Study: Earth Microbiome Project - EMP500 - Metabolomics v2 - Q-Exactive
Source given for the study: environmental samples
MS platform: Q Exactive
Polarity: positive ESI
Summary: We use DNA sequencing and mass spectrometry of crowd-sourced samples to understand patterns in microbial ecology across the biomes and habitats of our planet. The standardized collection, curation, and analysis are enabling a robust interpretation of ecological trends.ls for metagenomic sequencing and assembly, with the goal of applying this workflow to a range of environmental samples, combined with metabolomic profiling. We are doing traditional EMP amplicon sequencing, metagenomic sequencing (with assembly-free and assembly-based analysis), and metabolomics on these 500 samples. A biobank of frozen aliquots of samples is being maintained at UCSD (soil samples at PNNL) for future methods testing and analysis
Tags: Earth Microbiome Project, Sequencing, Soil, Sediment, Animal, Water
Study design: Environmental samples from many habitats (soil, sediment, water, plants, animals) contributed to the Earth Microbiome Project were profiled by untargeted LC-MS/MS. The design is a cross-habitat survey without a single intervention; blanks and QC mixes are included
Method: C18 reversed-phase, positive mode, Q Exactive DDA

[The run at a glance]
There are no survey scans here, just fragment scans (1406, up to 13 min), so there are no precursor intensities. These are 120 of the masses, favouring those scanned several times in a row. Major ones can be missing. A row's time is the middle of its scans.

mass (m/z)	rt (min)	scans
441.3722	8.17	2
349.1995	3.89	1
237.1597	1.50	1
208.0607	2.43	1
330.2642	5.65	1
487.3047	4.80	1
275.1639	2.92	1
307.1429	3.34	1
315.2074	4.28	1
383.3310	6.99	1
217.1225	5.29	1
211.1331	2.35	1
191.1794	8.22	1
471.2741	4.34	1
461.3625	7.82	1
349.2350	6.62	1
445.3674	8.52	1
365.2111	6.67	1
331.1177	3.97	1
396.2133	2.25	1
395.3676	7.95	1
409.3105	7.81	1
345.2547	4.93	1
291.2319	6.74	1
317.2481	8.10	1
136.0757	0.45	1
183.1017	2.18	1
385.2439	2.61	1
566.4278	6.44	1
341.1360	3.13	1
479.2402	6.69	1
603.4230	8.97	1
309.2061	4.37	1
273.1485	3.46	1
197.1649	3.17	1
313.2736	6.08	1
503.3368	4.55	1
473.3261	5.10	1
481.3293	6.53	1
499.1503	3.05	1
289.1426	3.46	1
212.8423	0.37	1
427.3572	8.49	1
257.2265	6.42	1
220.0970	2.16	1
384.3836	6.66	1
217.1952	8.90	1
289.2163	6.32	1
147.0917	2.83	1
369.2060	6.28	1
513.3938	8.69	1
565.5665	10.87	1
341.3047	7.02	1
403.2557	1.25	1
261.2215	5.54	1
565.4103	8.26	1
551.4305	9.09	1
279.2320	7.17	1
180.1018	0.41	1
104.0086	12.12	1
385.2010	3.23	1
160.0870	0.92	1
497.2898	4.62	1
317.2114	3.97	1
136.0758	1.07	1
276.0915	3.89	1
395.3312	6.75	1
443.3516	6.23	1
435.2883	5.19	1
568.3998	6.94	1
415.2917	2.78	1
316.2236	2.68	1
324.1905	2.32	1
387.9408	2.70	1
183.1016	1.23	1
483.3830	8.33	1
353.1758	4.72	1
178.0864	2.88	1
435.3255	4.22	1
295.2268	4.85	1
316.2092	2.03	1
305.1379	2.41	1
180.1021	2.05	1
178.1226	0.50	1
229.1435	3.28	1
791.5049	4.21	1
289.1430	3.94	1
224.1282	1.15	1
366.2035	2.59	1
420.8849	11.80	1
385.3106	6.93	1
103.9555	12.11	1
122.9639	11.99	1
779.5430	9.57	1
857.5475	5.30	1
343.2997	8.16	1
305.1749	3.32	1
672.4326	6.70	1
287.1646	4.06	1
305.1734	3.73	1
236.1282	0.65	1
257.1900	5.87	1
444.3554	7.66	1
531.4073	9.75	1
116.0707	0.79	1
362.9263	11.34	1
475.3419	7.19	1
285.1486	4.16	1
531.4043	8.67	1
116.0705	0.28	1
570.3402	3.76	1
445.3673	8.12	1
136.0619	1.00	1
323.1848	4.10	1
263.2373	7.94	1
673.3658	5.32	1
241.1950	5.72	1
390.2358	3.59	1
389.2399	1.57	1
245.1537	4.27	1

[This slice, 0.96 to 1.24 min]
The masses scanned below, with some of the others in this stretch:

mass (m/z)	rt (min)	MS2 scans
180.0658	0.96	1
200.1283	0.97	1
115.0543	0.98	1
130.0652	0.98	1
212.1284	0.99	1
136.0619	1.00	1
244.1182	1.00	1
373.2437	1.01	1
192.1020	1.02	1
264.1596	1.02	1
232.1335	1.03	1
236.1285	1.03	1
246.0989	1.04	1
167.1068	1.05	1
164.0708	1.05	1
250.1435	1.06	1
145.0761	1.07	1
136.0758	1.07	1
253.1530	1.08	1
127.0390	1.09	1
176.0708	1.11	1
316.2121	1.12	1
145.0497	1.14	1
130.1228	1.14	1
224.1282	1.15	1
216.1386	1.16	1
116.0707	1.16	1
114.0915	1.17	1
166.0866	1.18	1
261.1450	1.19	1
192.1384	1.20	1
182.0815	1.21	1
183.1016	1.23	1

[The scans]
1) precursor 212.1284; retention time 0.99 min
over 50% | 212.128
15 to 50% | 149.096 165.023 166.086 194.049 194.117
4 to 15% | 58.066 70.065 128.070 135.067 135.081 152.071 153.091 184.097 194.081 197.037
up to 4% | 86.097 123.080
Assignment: Best ion formula, uncertain: C11H18NO3+.
Assigned peaks:
212.128 = C11H18NO3+ precursor
194.117 = C11H16NO2+ (H2O lost)
184.097 = C9H14NO3+ (C2H4 lost)
166.086 = C9H12NO2+ (C2H6O lost)
153.091 = C9H13O2+ (C2H5NO lost)
152.071 = C8H10NO2+ (C3H8O lost)
149.096 = C10H13O+ (CH5NO2 lost)
135.081 = C9H11O+ (C2H7NO2 lost)
128.070 = C6H10NO2+ (C5H8O lost)
123.080 = C8H11O+ (C3H7NO2 lost)
86.097 = C5H12N+
70.065 = C4H8N+
58.066 = C3H8N+

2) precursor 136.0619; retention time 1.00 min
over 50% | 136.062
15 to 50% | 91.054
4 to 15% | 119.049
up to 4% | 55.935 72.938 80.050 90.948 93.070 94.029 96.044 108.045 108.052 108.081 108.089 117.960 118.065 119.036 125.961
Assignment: The ion is C5H6N5+. This scan alone may not settle the call.

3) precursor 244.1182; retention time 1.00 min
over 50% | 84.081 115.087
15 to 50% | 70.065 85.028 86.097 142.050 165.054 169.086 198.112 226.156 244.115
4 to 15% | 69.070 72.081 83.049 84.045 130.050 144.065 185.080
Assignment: Best ion formula, uncertain: C11H18NO5+. Class: Carboxylic acids and derivatives.
Assigned peaks:
198.112 = C10H16NO3+ (CH2O2 lost)
185.080 = C9H13O4+ (C2H5NO lost)
169.086 = C9H13O3+ (C2H5NO2 lost)
165.054 = C9H9O3+
144.065 = C6H10NO3+
142.050 = C6H8NO3+
130.050 = C5H8NO3+
86.097 = C5H12N+
85.028 = C4H5O2+
84.081 = C5H10N+
84.045 = C4H6NO+
83.049 = C5H7O+
72.081 = C4H10N+
70.065 = C4H8N+
69.070 = C5H9+

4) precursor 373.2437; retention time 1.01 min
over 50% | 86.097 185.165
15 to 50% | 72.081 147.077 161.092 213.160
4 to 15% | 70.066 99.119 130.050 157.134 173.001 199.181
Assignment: Likely formula C17H32N4O5 ([M+H]+, ion C17H33N4O5+). Class: Polypeptides.
Ranked candidates for C17H32N4O5 [M+H]+:
15% CCC(C)C(NC(=O)C(N)C(C)C)C(=O)NC(C)C(=O)NC(C)C(=O)O (in silico)
85% other
Assigned peaks:
213.160 = C11H21N2O2+
199.181 = C11H23N2O+
185.165 = C10H21N2O+
161.092 = C6H13N2O3+
157.134 = C8H17N2O+
147.077 = C5H11N2O3+
130.050 = C5H8NO3+
86.097 = C5H12N+
72.081 = C4H10N+
70.066 = C4H8N+

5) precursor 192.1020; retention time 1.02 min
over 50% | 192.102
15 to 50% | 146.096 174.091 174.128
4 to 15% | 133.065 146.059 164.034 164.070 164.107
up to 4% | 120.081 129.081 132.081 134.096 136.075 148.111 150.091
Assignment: The ion is C11H14NO2+.
Assigned peaks:
192.102 = C11H14NO2+ precursor
174.091 = C11H12NO+ (H2O lost)
164.107 = C10H14NO+ (CO lost)
164.070 = C9H10NO2+ (C2H4 lost)
150.091 = C9H12NO+ (C2H2O lost)
148.111 = C10H14N+ (CO2 lost)
146.096 = C10H12N+ (CH2O2 lost)
146.059 = C9H8NO+ (C2H6O lost)
136.075 = C8H10NO+ (C3H4O lost)
134.096 = C9H12N+ (C2H2O2 lost)
133.065 = C9H9O+ (C2H5NO lost)
132.081 = C9H10N+ (C2H4O2 lost)
120.081 = C8H10N+ (C3H4O2 lost)

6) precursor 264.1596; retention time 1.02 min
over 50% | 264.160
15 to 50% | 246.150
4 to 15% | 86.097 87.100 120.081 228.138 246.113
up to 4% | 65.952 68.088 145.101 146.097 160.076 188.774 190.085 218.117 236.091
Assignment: The ion is C15H22NO3+.
Assigned peaks:
264.160 = C15H22NO3+ precursor
246.150 = C15H20NO2+ (H2O lost)
228.138 = C15H18NO+ (2 H2O lost)
218.117 = C13H16NO2+ (C2H6O lost)
160.076 = C10H10NO+
146.097 = C10H12N+
120.081 = C8H10N+
86.097 = C5H12N+

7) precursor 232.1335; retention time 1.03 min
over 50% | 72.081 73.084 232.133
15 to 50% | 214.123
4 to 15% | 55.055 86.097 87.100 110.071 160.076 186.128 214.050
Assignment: The ion is C14H18NO2+.
Assigned peaks:
232.133 = C14H18NO2+ precursor
214.123 = C14H16NO+ (H2O lost)
186.128 = C13H16N+ (CH2O2 lost)
160.076 = C10H10NO+ (C4H8O lost)
86.097 = C5H12N+
72.081 = C4H10N+
55.055 = C4H7+

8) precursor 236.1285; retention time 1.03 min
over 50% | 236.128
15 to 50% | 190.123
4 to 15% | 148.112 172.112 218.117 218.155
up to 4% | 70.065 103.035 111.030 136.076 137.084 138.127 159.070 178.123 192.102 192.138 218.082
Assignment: The ion is C13H18NO3+.
Ranked candidates for C13H17NO3 [M+H]+:
5% 1-(2-hydroxy-2-phenylethyl)pyrrolidine-2-carboxylic acid, O=C(O)C1CCCN1CC(O)c1ccccc1
4% CC1=CC2(CCCCN3C(=O)CCC32)OC1=O
3% CC(=O)C(C)NC(Cc1ccccc1)C(=O)O (in silico)
88% other
Assigned peaks:
236.128 = C13H18NO3+ precursor
218.117 = C13H16NO2+ (H2O lost)
192.138 = C12H18NO+ (CO2 lost)
192.102 = C11H14NO2+ (C2H4O lost)
190.123 = C12H16NO+ (CH2O2 lost)
178.123 = C11H16NO+ (C2H2O2 lost)
172.112 = C12H14N+ (CH2O2 + H2O lost)
148.112 = C10H14N+ (C3H4O3 lost)
138.127 = C9H16N+ (C4H2O3 lost)
137.084 = C8H11NO+•
136.076 = C8H10NO+
70.065 = C4H8N+

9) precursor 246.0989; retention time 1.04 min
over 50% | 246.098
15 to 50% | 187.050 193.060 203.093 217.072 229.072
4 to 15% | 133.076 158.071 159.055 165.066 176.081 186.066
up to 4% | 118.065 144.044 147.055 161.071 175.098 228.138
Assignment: Likely formula C11H11N5O2 ([M+H]+, ion C11H12N5O2+).
Ranked candidates for C11H11N5O2 [M+H]+:
50% N=C1NC(=O)C(=C2CCNC(=O)c3[nH]ccc32)N1
6% NC1=NC(=C2CNC(=O)c3[nH]ccc3C2)C(=O)N1
44% other
Assigned peaks:
246.098 = C11H12N5O2+ precursor
229.072 = C11H9N4O2+ (NH3 lost)
217.072 = C10H9N4O2+ (CH3N lost)
203.093 = C10H11N4O+ (HNCO lost)
193.060 = C7H7N5O2+•
187.050 = C10H7N2O2+ (CH5N3 lost)
186.066 = C10H8N3O+ (CH4N2O lost)
176.081 = C9H10N3O+ (C2H2N2O lost)
175.098 = C9H11N4+ (C2HNO2 lost)
165.066 = C8H9N2O2+ (C3H3N3 lost)
161.071 = C9H9N2O+ (C2H3N3O lost)
159.055 = C9H7N2O+ (C2H5N3O lost)
158.071 = C9H8N3+ (C2H4N2O2 lost)
147.055 = C8H7N2O+ (C3H5N3O lost)
144.044 = C9H6NO+
133.076 = C8H9N2+
118.065 = C8H8N+

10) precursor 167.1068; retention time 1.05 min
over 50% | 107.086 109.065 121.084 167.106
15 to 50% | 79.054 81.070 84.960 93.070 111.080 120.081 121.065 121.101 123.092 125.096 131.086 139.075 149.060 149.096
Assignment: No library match. No confident formula. Mass differences fit H2O to 149.096, C2H2O to 125.096, C2H6O to 121.065, C2H4O2 to 107.086. By mass alone: 149.096 C10H13O+, 125.096 C8H13O+, 123.092 C7H11N2+, 121.065 C8H9O+, 120.081 C8H10N+, 111.080 C7H11O+, 109.065 C7H9O+, 107.086 C8H11+, 93.070 C7H9+, 81.070 C6H9+, 79.054 C6H7+.

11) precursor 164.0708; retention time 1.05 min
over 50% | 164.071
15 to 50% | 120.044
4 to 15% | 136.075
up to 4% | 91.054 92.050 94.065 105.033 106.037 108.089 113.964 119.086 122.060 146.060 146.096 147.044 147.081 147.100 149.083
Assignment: The ion is C9H10NO2+.
Assigned peaks:
164.071 = C9H10NO2+ precursor
147.044 = C9H7O2+ (NH3 lost)
146.060 = C9H8NO+ (H2O lost)
136.075 = C8H10NO+ (CO lost)
122.060 = C7H8NO+ (C2H2O lost)
120.044 = C7H6NO+ (C2H4O lost)
105.033 = C7H5O+ (C2H5NO lost)
94.065 = C6H8N+ (C3H2O2 lost)
92.050 = C6H6N+ (C3H4O2 lost)
91.054 = C7H7+ (C2H3NO2 lost)

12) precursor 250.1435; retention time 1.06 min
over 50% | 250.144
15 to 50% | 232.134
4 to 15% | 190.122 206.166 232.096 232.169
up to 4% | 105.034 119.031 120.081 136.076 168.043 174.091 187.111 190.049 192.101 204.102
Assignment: Best ion formula, uncertain: C14H20NO3+.
Assigned peaks:
250.144 = C14H20NO3+ precursor
232.134 = C14H18NO2+ (H2O lost)
204.102 = C12H14NO2+ (C2H6O lost)
190.122 = C12H16NO+ (C2H4O2 lost)
187.111 = C13H15O+ (CH5NO2 lost)
174.091 = C11H12NO+ (C3H8O2 lost)
136.076 = C8H10NO+
120.081 = C8H10N+
105.034 = C7H5O+

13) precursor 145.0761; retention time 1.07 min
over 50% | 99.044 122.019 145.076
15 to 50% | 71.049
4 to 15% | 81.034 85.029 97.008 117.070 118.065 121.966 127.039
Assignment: Best ion formula, uncertain: C9H9N2+. This spectrum alone may not be enough to confirm it. Much of the strong signal is not assigned to this ion.

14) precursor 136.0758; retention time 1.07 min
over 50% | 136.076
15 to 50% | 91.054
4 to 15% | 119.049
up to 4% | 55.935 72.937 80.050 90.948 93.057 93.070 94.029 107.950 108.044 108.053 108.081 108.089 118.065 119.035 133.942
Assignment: The ion is C8H10NO+.
Assigned peaks:
136.076 = C8H10NO+ precursor
119.049 = C8H7O+ (NH3 lost)
118.065 = C8H8N+ (H2O lost)
108.081 = C7H10N+ (CO lost)
108.044 = C6H6NO+ (C2H4 lost)
94.029 = C5H4NO+ (C3H6 lost)
93.070 = C7H9+ (HNCO lost)
91.054 = C7H7+ (CH3NO lost)
80.050 = C5H6N+ (C3H4O lost)

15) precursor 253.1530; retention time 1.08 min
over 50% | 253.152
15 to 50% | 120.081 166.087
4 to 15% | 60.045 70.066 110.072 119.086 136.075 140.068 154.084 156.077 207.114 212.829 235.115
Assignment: Likely formula C11H22N2O3 ([M+Na]+, ion C11H22N2NaO3+). Class: Carboxylic acids and derivatives.
Assigned peaks:
253.152 = C11H22N2NaO3+ precursor
166.087 = C9H12NO2+
154.084 = C6H13NNaO2+ (C5H9NO lost)
140.068 = C5H11NNaO2+
136.075 = C8H10NO+
120.081 = C8H10N+
119.086 = C9H11+
70.066 = C4H8N+
60.045 = C2H6NO+

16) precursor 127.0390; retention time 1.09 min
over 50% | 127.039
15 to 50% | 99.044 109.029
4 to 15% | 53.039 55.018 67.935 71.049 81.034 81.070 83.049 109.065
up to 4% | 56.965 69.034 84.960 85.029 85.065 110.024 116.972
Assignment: The ion is C6H7O3+.
Assigned peaks:
127.039 = C6H7O3+ precursor
109.029 = C6H5O2+ (H2O lost)
99.044 = C5H7O2+ (CO lost)
85.029 = C4H5O2+ (C2H2O lost)
83.049 = C5H7O+ (CO2 lost)
81.034 = C5H5O+ (CH2O2 lost)
71.049 = C4H7O+ (C2O2 lost)
69.034 = C4H5O+ (C2H2O2 lost)
55.018 = C3H3O+ (C3H4O2 lost)
53.039 = C4H5+ (C2H2O3 lost)

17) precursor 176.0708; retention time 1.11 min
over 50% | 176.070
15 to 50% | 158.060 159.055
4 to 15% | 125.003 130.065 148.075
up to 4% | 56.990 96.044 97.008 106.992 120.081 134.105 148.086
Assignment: Likely formula C10H9NO2 ([M+H]+, ion C10H10NO2+).
Assigned peaks:
176.070 = C10H10NO2+ precursor
158.060 = C10H8NO+ (H2O lost)
148.075 = C9H10NO+ (CO lost)
130.065 = C9H8N+ (CH2O2 lost)
120.081 = C8H10N+ (C2O2 lost)
96.044 = C5H6NO+ (C5H4O lost)

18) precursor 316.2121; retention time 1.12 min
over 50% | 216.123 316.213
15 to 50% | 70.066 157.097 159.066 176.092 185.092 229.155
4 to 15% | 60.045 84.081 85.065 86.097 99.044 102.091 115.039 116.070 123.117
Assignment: Tentatively COC(=O)CCC(=O)OCCN1C(C)(C)CC(O)CC1(C)C (C16H29NO5, [M+H]+).
Ranked candidates for C16H29NO5 [M+H]+:
52% COC(=O)CCC(=O)OCCN1C(C)(C)CC(O)CC1(C)C
4% C=C(CC(=O)OC)OOCCN1C(C)(C)CC(O)CC1(C)C
44% other
Assigned peaks:
316.213 = C16H30NO5+ precursor
216.123 = C10H18NO4+
176.092 = C7H14NO4+
159.066 = C7H11O4+
116.070 = C5H10NO2+
115.039 = C5H7O3+
102.091 = C5H12NO+
99.044 = C5H7O2+
86.097 = C5H12N+
85.065 = C5H9O+
84.081 = C5H10N+
70.066 = C4H8N+
60.045 = C2H6NO+

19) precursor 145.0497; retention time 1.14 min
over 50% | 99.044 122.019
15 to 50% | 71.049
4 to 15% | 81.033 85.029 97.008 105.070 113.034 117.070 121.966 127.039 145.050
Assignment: The ion is C6H9O4+.

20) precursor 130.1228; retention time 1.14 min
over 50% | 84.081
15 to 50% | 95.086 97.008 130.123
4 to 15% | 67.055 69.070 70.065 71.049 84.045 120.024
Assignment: The ion is C7H16NO+.
Assigned peaks:
130.123 = C7H16NO+ precursor
95.086 = C7H11+ (H2O + NH3 lost)
84.081 = C5H10N+ (C2H6O lost)
71.049 = C4H7O+ (C3H9N lost)
70.065 = C4H8N+ (C3H8O lost)
69.070 = C5H9+ (C2H7NO lost)
67.055 = C5H7+

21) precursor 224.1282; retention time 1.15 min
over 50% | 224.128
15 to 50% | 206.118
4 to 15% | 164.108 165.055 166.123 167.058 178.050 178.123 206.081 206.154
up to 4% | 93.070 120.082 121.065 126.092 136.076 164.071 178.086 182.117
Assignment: The ion is C12H18NO3+.
Assigned peaks:
224.128 = C12H18NO3+ precursor
206.118 = C12H16NO2+ (H2O lost)
182.117 = C10H16NO2+ (C2H2O lost)
178.123 = C11H16NO+ (CH2O2 lost)
178.086 = C10H12NO2+ (C2H6O lost)
167.058 = C8H9NO3+•
166.123 = C10H16NO+ (C2H2O2 lost)
165.055 = C9H9O3+ (C3H9N lost)
164.108 = C10H14NO+ (C2H4O2 lost)
164.071 = C9H10NO2+ (C3H8O lost)
136.076 = C8H10NO+ (C4H8O2 lost)
126.092 = C7H12NO+ (C5H6O2 lost)
121.065 = C8H9O+
120.082 = C8H10N+
93.070 = C7H9+

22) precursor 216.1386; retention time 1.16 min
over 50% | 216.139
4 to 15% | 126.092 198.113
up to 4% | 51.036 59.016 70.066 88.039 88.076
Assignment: Best ion formula, uncertain: C14H18NO+.
Assigned peaks:
216.139 = C14H18NO+ precursor
126.092 = C7H12NO+ (C7H6 lost)
88.076 = C4H10NO+
70.066 = C4H8N+

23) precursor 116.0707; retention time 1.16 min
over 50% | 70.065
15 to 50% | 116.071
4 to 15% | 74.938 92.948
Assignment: Tentatively Proline, O=C(O)C1CCCN1 (C5H9NO2, [M+H]+). Class: Carboxylic acids and derivatives.
Ranked candidates for C5H9NO2 [M+H]+:
64% Proline, O=C(O)C1CCCN1
36% other
Assigned peaks:
116.071 = C5H10NO2+ precursor
70.065 = C4H8N+ (CH2O2 lost)

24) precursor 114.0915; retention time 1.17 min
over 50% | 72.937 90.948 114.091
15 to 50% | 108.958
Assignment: Best ion formula, uncertain: C6H12NO+. Much of the strong signal is not assigned to this ion.

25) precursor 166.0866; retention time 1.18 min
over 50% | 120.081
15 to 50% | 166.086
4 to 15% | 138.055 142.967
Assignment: The ion is C9H12NO2+.
Assigned peaks:
166.086 = C9H12NO2+ precursor
138.055 = C7H8NO2+ (C2H4 lost)
120.081 = C8H10N+ (CH2O2 lost)

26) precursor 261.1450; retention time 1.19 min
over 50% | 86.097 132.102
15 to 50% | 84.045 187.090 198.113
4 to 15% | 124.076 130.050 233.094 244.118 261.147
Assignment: Putatively gamma-Glutamylleucine (C11H20N2O5, [M+H]+): CC(C)CC(NC(=O)CCC(N)C(=O)O)C(=O)O Isomers are not excluded. Belongs to Organic acids and derivatives > Carboxylic acids and derivatives.
Assigned peaks:
261.147 = C11H21N2O5+ precursor
244.118 = C11H18NO5+ (NH3 lost)
198.113 = C10H16NO3+ (CH5NO2 lost)
132.102 = C6H14NO2+
130.050 = C5H8NO3+
86.097 = C5H12N+
84.045 = C4H6NO+

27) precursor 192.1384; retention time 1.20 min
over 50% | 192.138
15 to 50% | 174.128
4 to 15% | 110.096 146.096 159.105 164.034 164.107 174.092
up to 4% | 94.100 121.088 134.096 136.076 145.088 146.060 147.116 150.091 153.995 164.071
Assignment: Likely formula C12H17NO ([M+H]+, ion C12H18NO+).
Assigned peaks:
192.138 = C12H18NO+ precursor
174.128 = C12H16N+ (H2O lost)
164.107 = C10H14NO+ (C2H4 lost)
159.105 = C11H13N+•
150.091 = C9H12NO+ (C3H6 lost)
146.096 = C10H12N+ (C2H6O lost)
136.076 = C8H10NO+ (C4H8 lost)
134.096 = C9H12N+ (C3H6O lost)
110.096 = C7H12N+ (C5H6O lost)

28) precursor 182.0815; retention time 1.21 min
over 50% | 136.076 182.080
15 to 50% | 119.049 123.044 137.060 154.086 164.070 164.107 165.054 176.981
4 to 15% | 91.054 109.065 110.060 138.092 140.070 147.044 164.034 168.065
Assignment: Likely formula C9H11NO3 ([M+H]+, ion C9H12NO3+).
Ranked candidates for C9H11NO3 [M+H]+:
48% Tyrosine, NC(Cc1ccc(O)cc1)C(=O)O
52% other
Assigned peaks:
182.080 = C9H12NO3+ precursor
168.065 = C8H10NO3+ (CH2 lost)
165.054 = C9H9O3+ (NH3 lost)
164.070 = C9H10NO2+ (H2O lost)
154.086 = C8H12NO2+ (CO lost)
147.044 = C9H7O2+ (H2O + NH3 lost)
140.070 = C7H10NO2+ (C2H2O lost)
138.092 = C8H12NO+ (CO2 lost)
137.060 = C8H9O2+ (CH3NO lost)
136.076 = C8H10NO+ (CH2O2 lost)
123.044 = C7H7O2+ (C2H5NO lost)
119.049 = C8H7O+ (CH5NO2 lost)
110.060 = C6H8NO+ (C3H4O2 lost)
109.065 = C7H9O+ (C2H3NO2 lost)
91.054 = C7H7+ (C2H5NO3 lost)

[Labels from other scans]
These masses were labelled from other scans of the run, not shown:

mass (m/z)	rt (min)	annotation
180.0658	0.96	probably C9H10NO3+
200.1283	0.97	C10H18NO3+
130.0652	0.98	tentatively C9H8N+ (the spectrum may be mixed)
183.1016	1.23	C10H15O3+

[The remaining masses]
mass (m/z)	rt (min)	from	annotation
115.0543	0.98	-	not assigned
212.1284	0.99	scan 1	tentatively C11H18NO3+
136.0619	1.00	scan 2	probably C5H6N5+
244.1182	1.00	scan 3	tentatively C11H18NO5+
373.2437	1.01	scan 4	probably C17H32N4O5 [M+H]+
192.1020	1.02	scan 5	C11H14NO2+
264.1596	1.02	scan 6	C15H22NO3+
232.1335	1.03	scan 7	C14H18NO2+
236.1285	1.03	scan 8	C13H18NO3+
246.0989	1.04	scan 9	probably C11H11N5O2 [M+H]+
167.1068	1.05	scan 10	not assigned
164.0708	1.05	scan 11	C9H10NO2+
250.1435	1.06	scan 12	tentatively C14H20NO3+
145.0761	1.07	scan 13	tentatively C9H9N2+ (the spectrum may be mixed)
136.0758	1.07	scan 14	C8H10NO+
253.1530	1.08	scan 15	probably C11H22N2O3 [M+Na]+
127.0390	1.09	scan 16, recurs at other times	C6H7O3+ (perhaps background, or a peak's tail)
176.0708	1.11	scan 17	probably C10H9NO2 [M+H]+
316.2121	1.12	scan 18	tentatively COC(=O)CCC(=O)OCCN1C(C)(C)CC(O)CC1(C)C, C16H29NO5 [M+H]+, usually a lab contaminant
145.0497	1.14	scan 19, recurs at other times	probably C6H9O4+ (perhaps background, or a peak's tail)
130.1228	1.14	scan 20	C7H16NO+
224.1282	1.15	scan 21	C12H18NO3+
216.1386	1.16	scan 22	tentatively C14H18NO+
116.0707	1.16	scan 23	tentatively Proline, C5H9NO2 [M+H]+
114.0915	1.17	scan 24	tentatively C6H12NO+ (the spectrum may be mixed)
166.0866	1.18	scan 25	C9H12NO2+
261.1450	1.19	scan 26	putatively gamma-Glutamylleucine or an isomer, C11H20N2O5 [M+H]+
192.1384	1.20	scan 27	probably C12H17NO [M+H]+
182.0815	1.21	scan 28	probably C9H11NO3 [M+H]+